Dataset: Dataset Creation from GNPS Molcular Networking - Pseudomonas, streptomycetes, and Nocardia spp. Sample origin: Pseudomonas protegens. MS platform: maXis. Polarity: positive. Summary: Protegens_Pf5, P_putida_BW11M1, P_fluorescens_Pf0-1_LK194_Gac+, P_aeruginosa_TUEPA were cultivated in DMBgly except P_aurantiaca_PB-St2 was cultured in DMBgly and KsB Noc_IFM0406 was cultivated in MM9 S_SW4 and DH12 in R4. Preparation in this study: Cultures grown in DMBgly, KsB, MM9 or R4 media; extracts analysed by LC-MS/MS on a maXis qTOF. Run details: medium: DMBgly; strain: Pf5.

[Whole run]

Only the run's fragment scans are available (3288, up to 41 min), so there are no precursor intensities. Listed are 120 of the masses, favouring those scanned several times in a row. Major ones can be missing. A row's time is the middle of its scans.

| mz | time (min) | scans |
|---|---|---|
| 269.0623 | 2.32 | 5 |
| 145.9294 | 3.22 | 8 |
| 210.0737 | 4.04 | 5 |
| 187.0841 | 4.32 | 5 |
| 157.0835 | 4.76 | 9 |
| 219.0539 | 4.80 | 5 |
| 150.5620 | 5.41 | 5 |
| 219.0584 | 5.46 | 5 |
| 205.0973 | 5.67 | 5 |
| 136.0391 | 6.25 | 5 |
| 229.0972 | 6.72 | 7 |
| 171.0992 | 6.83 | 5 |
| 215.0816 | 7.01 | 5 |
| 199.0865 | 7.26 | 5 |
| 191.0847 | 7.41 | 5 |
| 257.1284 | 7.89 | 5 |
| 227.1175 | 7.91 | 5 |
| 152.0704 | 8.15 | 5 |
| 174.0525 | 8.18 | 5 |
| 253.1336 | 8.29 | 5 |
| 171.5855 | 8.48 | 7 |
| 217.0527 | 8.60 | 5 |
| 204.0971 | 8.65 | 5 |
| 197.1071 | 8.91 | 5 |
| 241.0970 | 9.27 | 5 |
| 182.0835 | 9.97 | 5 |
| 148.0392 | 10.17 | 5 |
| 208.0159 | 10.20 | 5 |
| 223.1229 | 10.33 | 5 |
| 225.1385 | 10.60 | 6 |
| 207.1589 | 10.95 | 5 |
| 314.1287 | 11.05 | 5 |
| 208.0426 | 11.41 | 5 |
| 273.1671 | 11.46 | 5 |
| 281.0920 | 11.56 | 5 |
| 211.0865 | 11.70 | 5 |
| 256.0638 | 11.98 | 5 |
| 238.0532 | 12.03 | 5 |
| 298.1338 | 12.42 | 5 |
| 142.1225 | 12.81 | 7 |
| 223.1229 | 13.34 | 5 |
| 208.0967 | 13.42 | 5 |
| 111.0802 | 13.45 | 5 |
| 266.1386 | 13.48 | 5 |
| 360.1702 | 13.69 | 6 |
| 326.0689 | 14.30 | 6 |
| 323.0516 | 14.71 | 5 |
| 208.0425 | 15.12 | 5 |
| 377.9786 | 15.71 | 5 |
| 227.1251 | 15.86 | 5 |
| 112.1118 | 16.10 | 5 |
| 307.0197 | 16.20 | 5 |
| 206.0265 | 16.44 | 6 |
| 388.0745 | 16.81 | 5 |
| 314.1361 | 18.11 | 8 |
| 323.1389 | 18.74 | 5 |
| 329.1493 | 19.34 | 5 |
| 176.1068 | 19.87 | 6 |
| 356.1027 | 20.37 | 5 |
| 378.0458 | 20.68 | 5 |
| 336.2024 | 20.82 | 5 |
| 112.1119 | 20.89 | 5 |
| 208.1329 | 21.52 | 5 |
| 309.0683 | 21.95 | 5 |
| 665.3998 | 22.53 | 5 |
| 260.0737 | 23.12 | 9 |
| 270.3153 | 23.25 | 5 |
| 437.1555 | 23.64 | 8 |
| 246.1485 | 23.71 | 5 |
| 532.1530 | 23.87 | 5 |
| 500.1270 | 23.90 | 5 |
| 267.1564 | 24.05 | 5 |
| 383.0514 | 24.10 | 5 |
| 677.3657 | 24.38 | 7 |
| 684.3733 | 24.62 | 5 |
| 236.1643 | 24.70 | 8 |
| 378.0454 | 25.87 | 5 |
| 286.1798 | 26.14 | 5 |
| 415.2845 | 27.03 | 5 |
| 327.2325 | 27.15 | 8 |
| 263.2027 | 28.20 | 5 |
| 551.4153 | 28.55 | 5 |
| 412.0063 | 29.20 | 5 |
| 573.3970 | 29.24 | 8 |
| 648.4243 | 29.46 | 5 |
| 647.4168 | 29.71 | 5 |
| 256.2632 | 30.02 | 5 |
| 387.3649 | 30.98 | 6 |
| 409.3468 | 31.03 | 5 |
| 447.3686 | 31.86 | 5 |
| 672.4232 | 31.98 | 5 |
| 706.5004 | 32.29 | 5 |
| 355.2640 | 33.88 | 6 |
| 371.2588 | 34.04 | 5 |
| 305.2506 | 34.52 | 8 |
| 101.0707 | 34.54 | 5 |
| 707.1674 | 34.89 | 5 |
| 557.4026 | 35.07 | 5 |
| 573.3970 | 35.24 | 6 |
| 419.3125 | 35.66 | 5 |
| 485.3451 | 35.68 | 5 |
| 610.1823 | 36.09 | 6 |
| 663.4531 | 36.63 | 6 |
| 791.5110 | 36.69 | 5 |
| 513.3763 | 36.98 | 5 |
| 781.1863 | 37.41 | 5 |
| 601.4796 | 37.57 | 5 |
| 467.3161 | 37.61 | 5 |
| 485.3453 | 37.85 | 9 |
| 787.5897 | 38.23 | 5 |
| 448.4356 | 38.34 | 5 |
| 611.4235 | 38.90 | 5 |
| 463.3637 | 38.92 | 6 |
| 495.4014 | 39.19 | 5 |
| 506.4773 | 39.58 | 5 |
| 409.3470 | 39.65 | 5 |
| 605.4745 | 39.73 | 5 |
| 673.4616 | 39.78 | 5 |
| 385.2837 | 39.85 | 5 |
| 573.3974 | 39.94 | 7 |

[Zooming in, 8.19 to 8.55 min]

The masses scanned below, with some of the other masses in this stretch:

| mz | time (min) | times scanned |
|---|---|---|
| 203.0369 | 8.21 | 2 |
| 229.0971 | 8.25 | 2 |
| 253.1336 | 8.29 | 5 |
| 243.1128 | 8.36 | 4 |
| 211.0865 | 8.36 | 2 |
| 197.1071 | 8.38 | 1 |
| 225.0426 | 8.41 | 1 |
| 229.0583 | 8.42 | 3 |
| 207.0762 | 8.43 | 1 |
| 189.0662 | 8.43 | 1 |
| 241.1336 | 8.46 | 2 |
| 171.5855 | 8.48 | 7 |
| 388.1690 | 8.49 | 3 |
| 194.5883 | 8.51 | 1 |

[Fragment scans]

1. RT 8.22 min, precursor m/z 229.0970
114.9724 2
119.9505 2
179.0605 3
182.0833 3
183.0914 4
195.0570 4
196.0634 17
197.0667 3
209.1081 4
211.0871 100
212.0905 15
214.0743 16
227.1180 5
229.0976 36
Ion C13H13N2O2+, likely [M+H]+ of C13H12N2O2; structure open. Estimated probability 0.88.
Candidates for C13H12N2O2 [M+H]+, with the chance of each:
- 2-(2-aminoanilino)benzoic acid, Nc1ccccc1Nc1ccccc1C(=O)O: 9%
- Sphecoline A, CC(O)c1[nH]c(=O)cc2c1[nH]c1ccccc12: 5%
- 1-(9H-pyrido[3,4-b]indol-1-yl)ethane-1,2-diol, OCC(O)c1nccc2c1[nH]c1ccccc12: 4%
- 6,7,8,9-tetrahydrophenazine-1-carboxylic acid, O=C(O)c1cccc2nc3c(nc12)CCCC3: 3%
- none of these: 79%
Fragment ions:
- m/z 196.0634 C12H8N2O+•
- m/z 211.0871 C13H11N2O+ (loss of H2O)
- m/z 214.0743 C12H10N2O2+•
- m/z 229.0976 precursor

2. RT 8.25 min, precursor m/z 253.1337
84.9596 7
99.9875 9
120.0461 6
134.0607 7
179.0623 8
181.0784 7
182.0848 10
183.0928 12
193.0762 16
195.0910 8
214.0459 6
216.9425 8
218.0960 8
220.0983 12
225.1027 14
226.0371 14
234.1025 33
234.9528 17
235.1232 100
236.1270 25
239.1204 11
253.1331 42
Neutral losses: H2O to 235.1232, C2H4 to 225.1027.

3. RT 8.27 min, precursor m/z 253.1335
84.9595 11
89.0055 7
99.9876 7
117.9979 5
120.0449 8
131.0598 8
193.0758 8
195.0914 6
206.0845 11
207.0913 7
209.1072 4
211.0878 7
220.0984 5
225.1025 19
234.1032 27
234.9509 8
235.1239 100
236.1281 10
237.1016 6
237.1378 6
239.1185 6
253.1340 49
Tentative composition C16H17N2O+. Estimated probability 0.83.
Fragment ions:
- m/z 120.0449 C7H6NO+
- m/z 131.0598 C8H7N2+
- m/z 193.0758 C13H9N2+ (loss of C3H8O)
- m/z 195.0914 C13H11N2+ (loss of C3H6O)
- m/z 206.0845 C14H10N2+•
- m/z 207.0913 C14H11N2+ (loss of C2H6O)
- m/z 209.1072 C14H13N2+ (loss of C2H4O)
- m/z 211.0878 C13H11N2O+ (loss of C3H6)
- m/z 225.1025 C14H13N2O+ (loss of C2H4)
- m/z 235.1239 C16H15N2+ (loss of H2O)
- m/z 239.1185 C15H15N2O+ (loss of CH2)
- m/z 253.1340 precursor

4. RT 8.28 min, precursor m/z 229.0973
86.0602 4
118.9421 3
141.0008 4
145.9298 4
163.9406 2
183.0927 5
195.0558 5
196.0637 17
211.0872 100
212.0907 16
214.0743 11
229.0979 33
Ion C13H13N2O2+, likely [M+H]+ of C13H12N2O2; structure open. Estimated probability 0.88.
Candidates for C13H12N2O2 [M+H]+, with the chance of each:
- 2-(2-aminoanilino)benzoic acid, Nc1ccccc1Nc1ccccc1C(=O)O: 9%
- Sphecoline A, CC(O)c1[nH]c(=O)cc2c1[nH]c1ccccc12: 5%
- 1-(9H-pyrido[3,4-b]indol-1-yl)ethane-1,2-diol, OCC(O)c1nccc2c1[nH]c1ccccc12: 4%
- 6,7,8,9-tetrahydrophenazine-1-carboxylic acid, O=C(O)c1cccc2nc3c(nc12)CCCC3: 3%
- none of these: 79%
Fragment ions:
- m/z 86.0602 C4H8NO+
- m/z 183.0927 C12H11N2+ (loss of CH2O2)
- m/z 195.0558 C12H7N2O+
- m/z 196.0637 C12H8N2O+•
- m/z 211.0872 C13H11N2O+ (loss of H2O)
- m/z 214.0743 C12H10N2O2+•
- m/z 229.0979 precursor

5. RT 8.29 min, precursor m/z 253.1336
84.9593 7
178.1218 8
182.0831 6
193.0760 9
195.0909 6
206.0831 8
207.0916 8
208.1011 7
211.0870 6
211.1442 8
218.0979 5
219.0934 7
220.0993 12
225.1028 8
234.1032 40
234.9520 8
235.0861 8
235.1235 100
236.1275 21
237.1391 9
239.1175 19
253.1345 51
Tentative composition C16H17N2O+. Estimated probability 0.83.
Fragment ions:
- m/z 193.0760 C13H9N2+ (loss of C3H8O)
- m/z 207.0916 C14H11N2+ (loss of C2H6O)
- m/z 211.0870 C13H11N2O+ (loss of C3H6)
- m/z 220.0993 C15H12N2+•
- m/z 225.1028 C14H13N2O+ (loss of C2H4)
- m/z 235.1235 C16H15N2+ (loss of H2O)
- m/z 239.1175 C15H15N2O+ (loss of CH2)
- m/z 253.1345 precursor

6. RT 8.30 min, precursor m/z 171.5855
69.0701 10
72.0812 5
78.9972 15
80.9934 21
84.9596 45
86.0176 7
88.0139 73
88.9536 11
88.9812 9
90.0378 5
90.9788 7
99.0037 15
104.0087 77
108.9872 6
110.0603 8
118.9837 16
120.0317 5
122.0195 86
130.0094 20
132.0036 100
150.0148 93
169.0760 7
Unknown.

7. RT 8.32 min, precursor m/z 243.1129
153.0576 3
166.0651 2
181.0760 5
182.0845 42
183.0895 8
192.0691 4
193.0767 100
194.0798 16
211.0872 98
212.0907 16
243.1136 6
The ion is C14H15N2O2+. Estimated probability 1.00. Class: Harmala alkaloids.
Fragment ions:
- m/z 181.0760 C12H9N2+ (loss of C2H6O2)
- m/z 182.0845 C12H10N2+•
- m/z 193.0767 C13H9N2+
- m/z 211.0872 C13H11N2O+ (loss of CH4O)
- m/z 243.1136 precursor

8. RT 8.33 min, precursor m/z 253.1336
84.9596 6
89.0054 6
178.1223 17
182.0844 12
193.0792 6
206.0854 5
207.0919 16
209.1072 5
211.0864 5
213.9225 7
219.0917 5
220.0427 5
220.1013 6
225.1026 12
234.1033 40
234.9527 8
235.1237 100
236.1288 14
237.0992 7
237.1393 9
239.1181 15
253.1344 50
Tentative composition C16H17N2O+. Estimated probability 0.83.
Fragment ions:
- m/z 182.0844 C12H10N2+•
- m/z 207.0919 C14H11N2+ (loss of C2H6O)
- m/z 209.1072 C14H13N2+ (loss of C2H4O)
- m/z 211.0864 C13H11N2O+ (loss of C3H6)
- m/z 219.0917 C15H11N2+
- m/z 225.1026 C14H13N2O+ (loss of C2H4)
- m/z 235.1237 C16H15N2+ (loss of H2O)
- m/z 239.1181 C15H15N2O+ (loss of CH2)
- m/z 253.1344 precursor

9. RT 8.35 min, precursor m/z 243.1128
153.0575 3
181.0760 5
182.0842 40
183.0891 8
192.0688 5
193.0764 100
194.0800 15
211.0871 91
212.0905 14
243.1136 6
The ion is C14H15N2O2+. Estimated probability 1.00.
Fragment ions:
- m/z 181.0760 C12H9N2+ (loss of C2H6O2)
- m/z 182.0842 C12H10N2+•
- m/z 193.0764 C13H9N2+
- m/z 211.0871 C13H11N2O+ (loss of CH4O)
- m/z 243.1136 precursor

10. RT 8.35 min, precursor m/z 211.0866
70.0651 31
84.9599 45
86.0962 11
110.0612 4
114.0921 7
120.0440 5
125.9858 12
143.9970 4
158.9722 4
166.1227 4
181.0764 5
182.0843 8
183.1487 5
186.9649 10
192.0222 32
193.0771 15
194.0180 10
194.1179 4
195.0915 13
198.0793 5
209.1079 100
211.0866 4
Tentative composition C13H11N2O+. A better scan would help confirm this. Some main peaks are unassigned, so the spectrum may be mixed.

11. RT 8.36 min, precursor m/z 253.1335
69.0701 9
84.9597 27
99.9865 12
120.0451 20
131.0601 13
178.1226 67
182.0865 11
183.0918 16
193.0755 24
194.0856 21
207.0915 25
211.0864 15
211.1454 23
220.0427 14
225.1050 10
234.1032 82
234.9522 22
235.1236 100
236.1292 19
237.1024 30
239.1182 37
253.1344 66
Tentative composition C16H17N2O+.

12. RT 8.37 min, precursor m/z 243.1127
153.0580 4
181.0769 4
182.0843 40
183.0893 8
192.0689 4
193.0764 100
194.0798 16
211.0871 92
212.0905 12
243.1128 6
Ion C14H15N2O2+, likely [M+H]+ of C14H14N2O2; structure open. Estimated probability 1.00. Class: Harmala alkaloids.
Candidates for C14H14N2O2 [M+H]+, with the chance of each:
- 2-methoxy-1-(9H-pyrido[3,4-b]indol-1-yl)ethanol, COCC(O)c1nccc2c1[nH]c1ccccc12: 11%
- COC(CO)c1nccc2c1[nH]c1ccccc12 (in silico): 4%
- none of these: 85%
Fragment ions:
- m/z 181.0769 C12H9N2+ (loss of C2H6O2)
- m/z 182.0843 C12H10N2+•
- m/z 193.0764 C13H9N2+
- m/z 211.0871 C13H11N2O+ (loss of CH4O)
- m/z 243.1128 precursor

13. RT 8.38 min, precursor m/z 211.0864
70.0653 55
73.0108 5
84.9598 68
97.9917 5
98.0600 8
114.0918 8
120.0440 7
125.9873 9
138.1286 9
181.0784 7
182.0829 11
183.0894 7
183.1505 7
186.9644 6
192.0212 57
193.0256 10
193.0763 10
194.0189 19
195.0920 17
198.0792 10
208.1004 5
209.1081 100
The ion is C13H11N2O+. A better scan would help confirm this. Some main peaks are unassigned, so the spectrum may be mixed.

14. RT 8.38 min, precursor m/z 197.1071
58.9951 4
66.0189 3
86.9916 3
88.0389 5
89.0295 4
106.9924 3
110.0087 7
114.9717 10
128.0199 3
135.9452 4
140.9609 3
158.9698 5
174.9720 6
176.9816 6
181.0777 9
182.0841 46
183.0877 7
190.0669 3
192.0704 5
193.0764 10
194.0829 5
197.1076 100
Ion C13H13N2+, likely [M+H]+ of C13H12N2; structure open.

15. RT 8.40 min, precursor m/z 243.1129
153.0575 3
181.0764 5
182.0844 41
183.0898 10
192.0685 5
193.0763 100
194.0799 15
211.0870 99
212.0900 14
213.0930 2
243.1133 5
The ion is C14H15N2O2+. Estimated probability 1.00.
Fragment ions:
- m/z 181.0764 C12H9N2+ (loss of C2H6O2)
- m/z 182.0844 C12H10N2+•
- m/z 193.0763 C13H9N2+
- m/z 211.0870 C13H11N2O+ (loss of CH4O)
- m/z 243.1133 precursor

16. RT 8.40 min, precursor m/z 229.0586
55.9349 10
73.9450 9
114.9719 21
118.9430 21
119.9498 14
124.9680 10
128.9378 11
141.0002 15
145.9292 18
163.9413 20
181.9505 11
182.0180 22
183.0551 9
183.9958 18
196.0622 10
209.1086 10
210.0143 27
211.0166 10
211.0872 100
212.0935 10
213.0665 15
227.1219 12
Tentative composition C10H10N2NaO3+. This ion alone may not settle the call. Some main peaks are unassigned, so the spectrum may be mixed.

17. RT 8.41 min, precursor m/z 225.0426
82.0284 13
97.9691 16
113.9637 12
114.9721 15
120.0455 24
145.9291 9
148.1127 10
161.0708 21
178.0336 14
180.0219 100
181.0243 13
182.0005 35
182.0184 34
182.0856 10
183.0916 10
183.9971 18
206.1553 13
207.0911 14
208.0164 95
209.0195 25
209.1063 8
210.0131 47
The ion is C10H10ClN2O2+. Estimated probability 0.94.
Fragment ions:
- m/z 82.0284 C4H4NO+
- m/z 120.0455 C7H6NO+
- m/z 161.0708 C9H9N2O+ (loss of CHClO)
- m/z 180.0219 C9H7ClNO+ (loss of CH3NO)
- m/z 182.0005 C8H5ClNO2+ (loss of C2H5N)
- m/z 208.0164 C10H7ClNO2+ (loss of NH3)

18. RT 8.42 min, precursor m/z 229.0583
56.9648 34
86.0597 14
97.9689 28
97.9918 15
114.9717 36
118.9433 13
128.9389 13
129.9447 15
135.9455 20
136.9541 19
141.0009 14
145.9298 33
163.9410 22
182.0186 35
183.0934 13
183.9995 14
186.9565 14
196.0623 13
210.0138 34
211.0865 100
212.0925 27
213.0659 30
Tentative composition C10H10N2NaO3+. This ion alone may not settle the call. Some main peaks are unassigned, so the spectrum may be mixed.

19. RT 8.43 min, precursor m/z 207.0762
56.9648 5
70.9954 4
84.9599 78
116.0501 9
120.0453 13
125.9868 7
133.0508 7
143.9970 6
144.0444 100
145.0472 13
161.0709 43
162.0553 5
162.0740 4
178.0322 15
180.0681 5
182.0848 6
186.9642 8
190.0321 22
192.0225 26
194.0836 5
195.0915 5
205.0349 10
Ion C10H11N2O3+, likely [M+H]+ of C10H10N2O3; structure open. Estimated probability 0.91.
Fragment ions:
- m/z 116.0501 C8H6N+ (loss of C2H5NO3)
- m/z 120.0453 C7H6NO+ (loss of C3H5NO2)
- m/z 144.0444 C9H6NO+ (loss of CH5NO2)
- m/z 161.0709 C9H9N2O+ (loss of CH2O2)
- m/z 162.0553 C9H8NO2+ (loss of CH3NO)

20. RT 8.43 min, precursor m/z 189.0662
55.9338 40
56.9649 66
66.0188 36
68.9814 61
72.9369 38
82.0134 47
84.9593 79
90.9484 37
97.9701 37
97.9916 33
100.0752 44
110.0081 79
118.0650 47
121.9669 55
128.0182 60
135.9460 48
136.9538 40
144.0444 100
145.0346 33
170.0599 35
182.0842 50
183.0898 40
Tentative composition C10H9N2O2+. A better scan would help confirm this. Some main peaks are unassigned, so the spectrum may be mixed.

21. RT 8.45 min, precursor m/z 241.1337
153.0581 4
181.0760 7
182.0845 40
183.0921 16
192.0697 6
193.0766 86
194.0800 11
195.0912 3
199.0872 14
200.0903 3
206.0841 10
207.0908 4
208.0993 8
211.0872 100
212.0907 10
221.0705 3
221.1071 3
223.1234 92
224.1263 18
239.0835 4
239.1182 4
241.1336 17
Ion C15H17N2O+, likely [M+H]+ of C15H16N2O; structure open. Estimated probability 0.99.
Fragment ions:
- m/z 181.0760 C12H9N2+ (loss of C3H8O)
- m/z 182.0845 C12H10N2+•
- m/z 183.0921 C12H11N2+ (loss of C3H6O)
- m/z 193.0766 C13H9N2+
- m/z 199.0872 C12H11N2O+ (loss of C3H6)
- m/z 211.0872 C13H11N2O+ (loss of C2H6)
- m/z 223.1234 C15H15N2+ (loss of H2O)
- m/z 241.1336 precursor

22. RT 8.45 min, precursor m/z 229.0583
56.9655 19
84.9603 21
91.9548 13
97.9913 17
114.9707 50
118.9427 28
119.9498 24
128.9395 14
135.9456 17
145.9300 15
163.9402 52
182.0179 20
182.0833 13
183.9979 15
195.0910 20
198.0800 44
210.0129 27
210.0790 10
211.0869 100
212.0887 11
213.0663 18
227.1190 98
Appears at about the same time as scan 19, and together they fit one molecule, C10H10N2O3, as [M+H]+ there and [M+Na]+ here. So this ion is probably C10H10N2NaO3+.

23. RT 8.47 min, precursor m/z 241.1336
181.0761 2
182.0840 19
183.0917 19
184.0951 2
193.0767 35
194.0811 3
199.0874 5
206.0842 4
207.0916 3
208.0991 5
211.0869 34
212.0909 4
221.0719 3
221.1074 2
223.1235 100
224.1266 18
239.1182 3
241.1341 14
Ion C15H17N2O+, likely [M+H]+ of C15H16N2O; structure open. Estimated probability 0.99.
Fragment ions:
- m/z 182.0840 C12H10N2+•
- m/z 183.0917 C12H11N2+ (loss of C3H6O)
- m/z 193.0767 C13H9N2+
- m/z 199.0874 C12H11N2O+ (loss of C3H6)
- m/z 211.0869 C13H11N2O+ (loss of C2H6)
- m/z 223.1235 C15H15N2+ (loss of H2O)
- m/z 241.1341 precursor

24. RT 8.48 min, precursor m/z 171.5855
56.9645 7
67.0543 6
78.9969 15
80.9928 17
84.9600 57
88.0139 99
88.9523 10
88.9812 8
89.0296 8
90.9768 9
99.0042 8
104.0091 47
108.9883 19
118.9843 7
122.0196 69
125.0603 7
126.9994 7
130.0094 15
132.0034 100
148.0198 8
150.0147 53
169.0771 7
Unknown.

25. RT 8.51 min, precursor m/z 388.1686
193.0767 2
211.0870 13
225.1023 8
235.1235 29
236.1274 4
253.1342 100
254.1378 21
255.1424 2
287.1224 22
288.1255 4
Candidate ion formulas, none certain: C20H26N3O3S+, score 0.86. If right, neutral C20H25N3O3S, [M+H]+. Under C20H26N3O3S+: assigned ions: 287.1224 C16H19N2OS+, 253.1342 C16H17N2O+, 235.1235 C16H15N2+, 225.1023 C14H13N2O+, 211.0870 C13H11N2O+.

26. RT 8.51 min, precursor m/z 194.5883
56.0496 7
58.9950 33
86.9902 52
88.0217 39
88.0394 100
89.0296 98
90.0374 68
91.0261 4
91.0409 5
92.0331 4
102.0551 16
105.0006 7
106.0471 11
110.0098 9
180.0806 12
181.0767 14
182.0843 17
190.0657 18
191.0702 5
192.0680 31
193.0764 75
Unassigned.

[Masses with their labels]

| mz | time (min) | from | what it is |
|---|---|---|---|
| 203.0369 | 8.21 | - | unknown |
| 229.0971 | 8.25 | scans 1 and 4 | probably C13H12N2O2 [M+H]+ |
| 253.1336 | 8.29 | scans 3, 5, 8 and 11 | tentatively C16H17N2O+ |
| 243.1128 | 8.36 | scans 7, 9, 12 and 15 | probably C14H14N2O2 [M+H]+ |
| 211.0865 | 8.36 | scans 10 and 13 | tentatively C13H11N2O+ (the spectrum may be mixed) |
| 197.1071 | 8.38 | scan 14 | probably C13H12N2 [M+H]+ |
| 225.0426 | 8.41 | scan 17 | C10H10ClN2O2+ |
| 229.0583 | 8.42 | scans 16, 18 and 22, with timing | probably [M+Na]+ of the molecule that gives 207.0762 (C10H10N2O3) |
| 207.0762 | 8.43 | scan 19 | probably C10H10N2O3 [M+H]+ |
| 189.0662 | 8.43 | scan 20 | tentatively C10H9N2O2+ (the spectrum may be mixed) |
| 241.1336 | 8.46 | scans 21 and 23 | probably C15H16N2O [M+H]+ |
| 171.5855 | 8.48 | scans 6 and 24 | unknown |
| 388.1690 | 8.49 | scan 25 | unknown |
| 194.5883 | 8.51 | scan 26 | unknown |

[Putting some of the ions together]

- At 8.43 min, 2 masses probably come from one molecule, C10H10N2O3: 207.0762 [M+H]+ and 229.0583 [M+Na]+.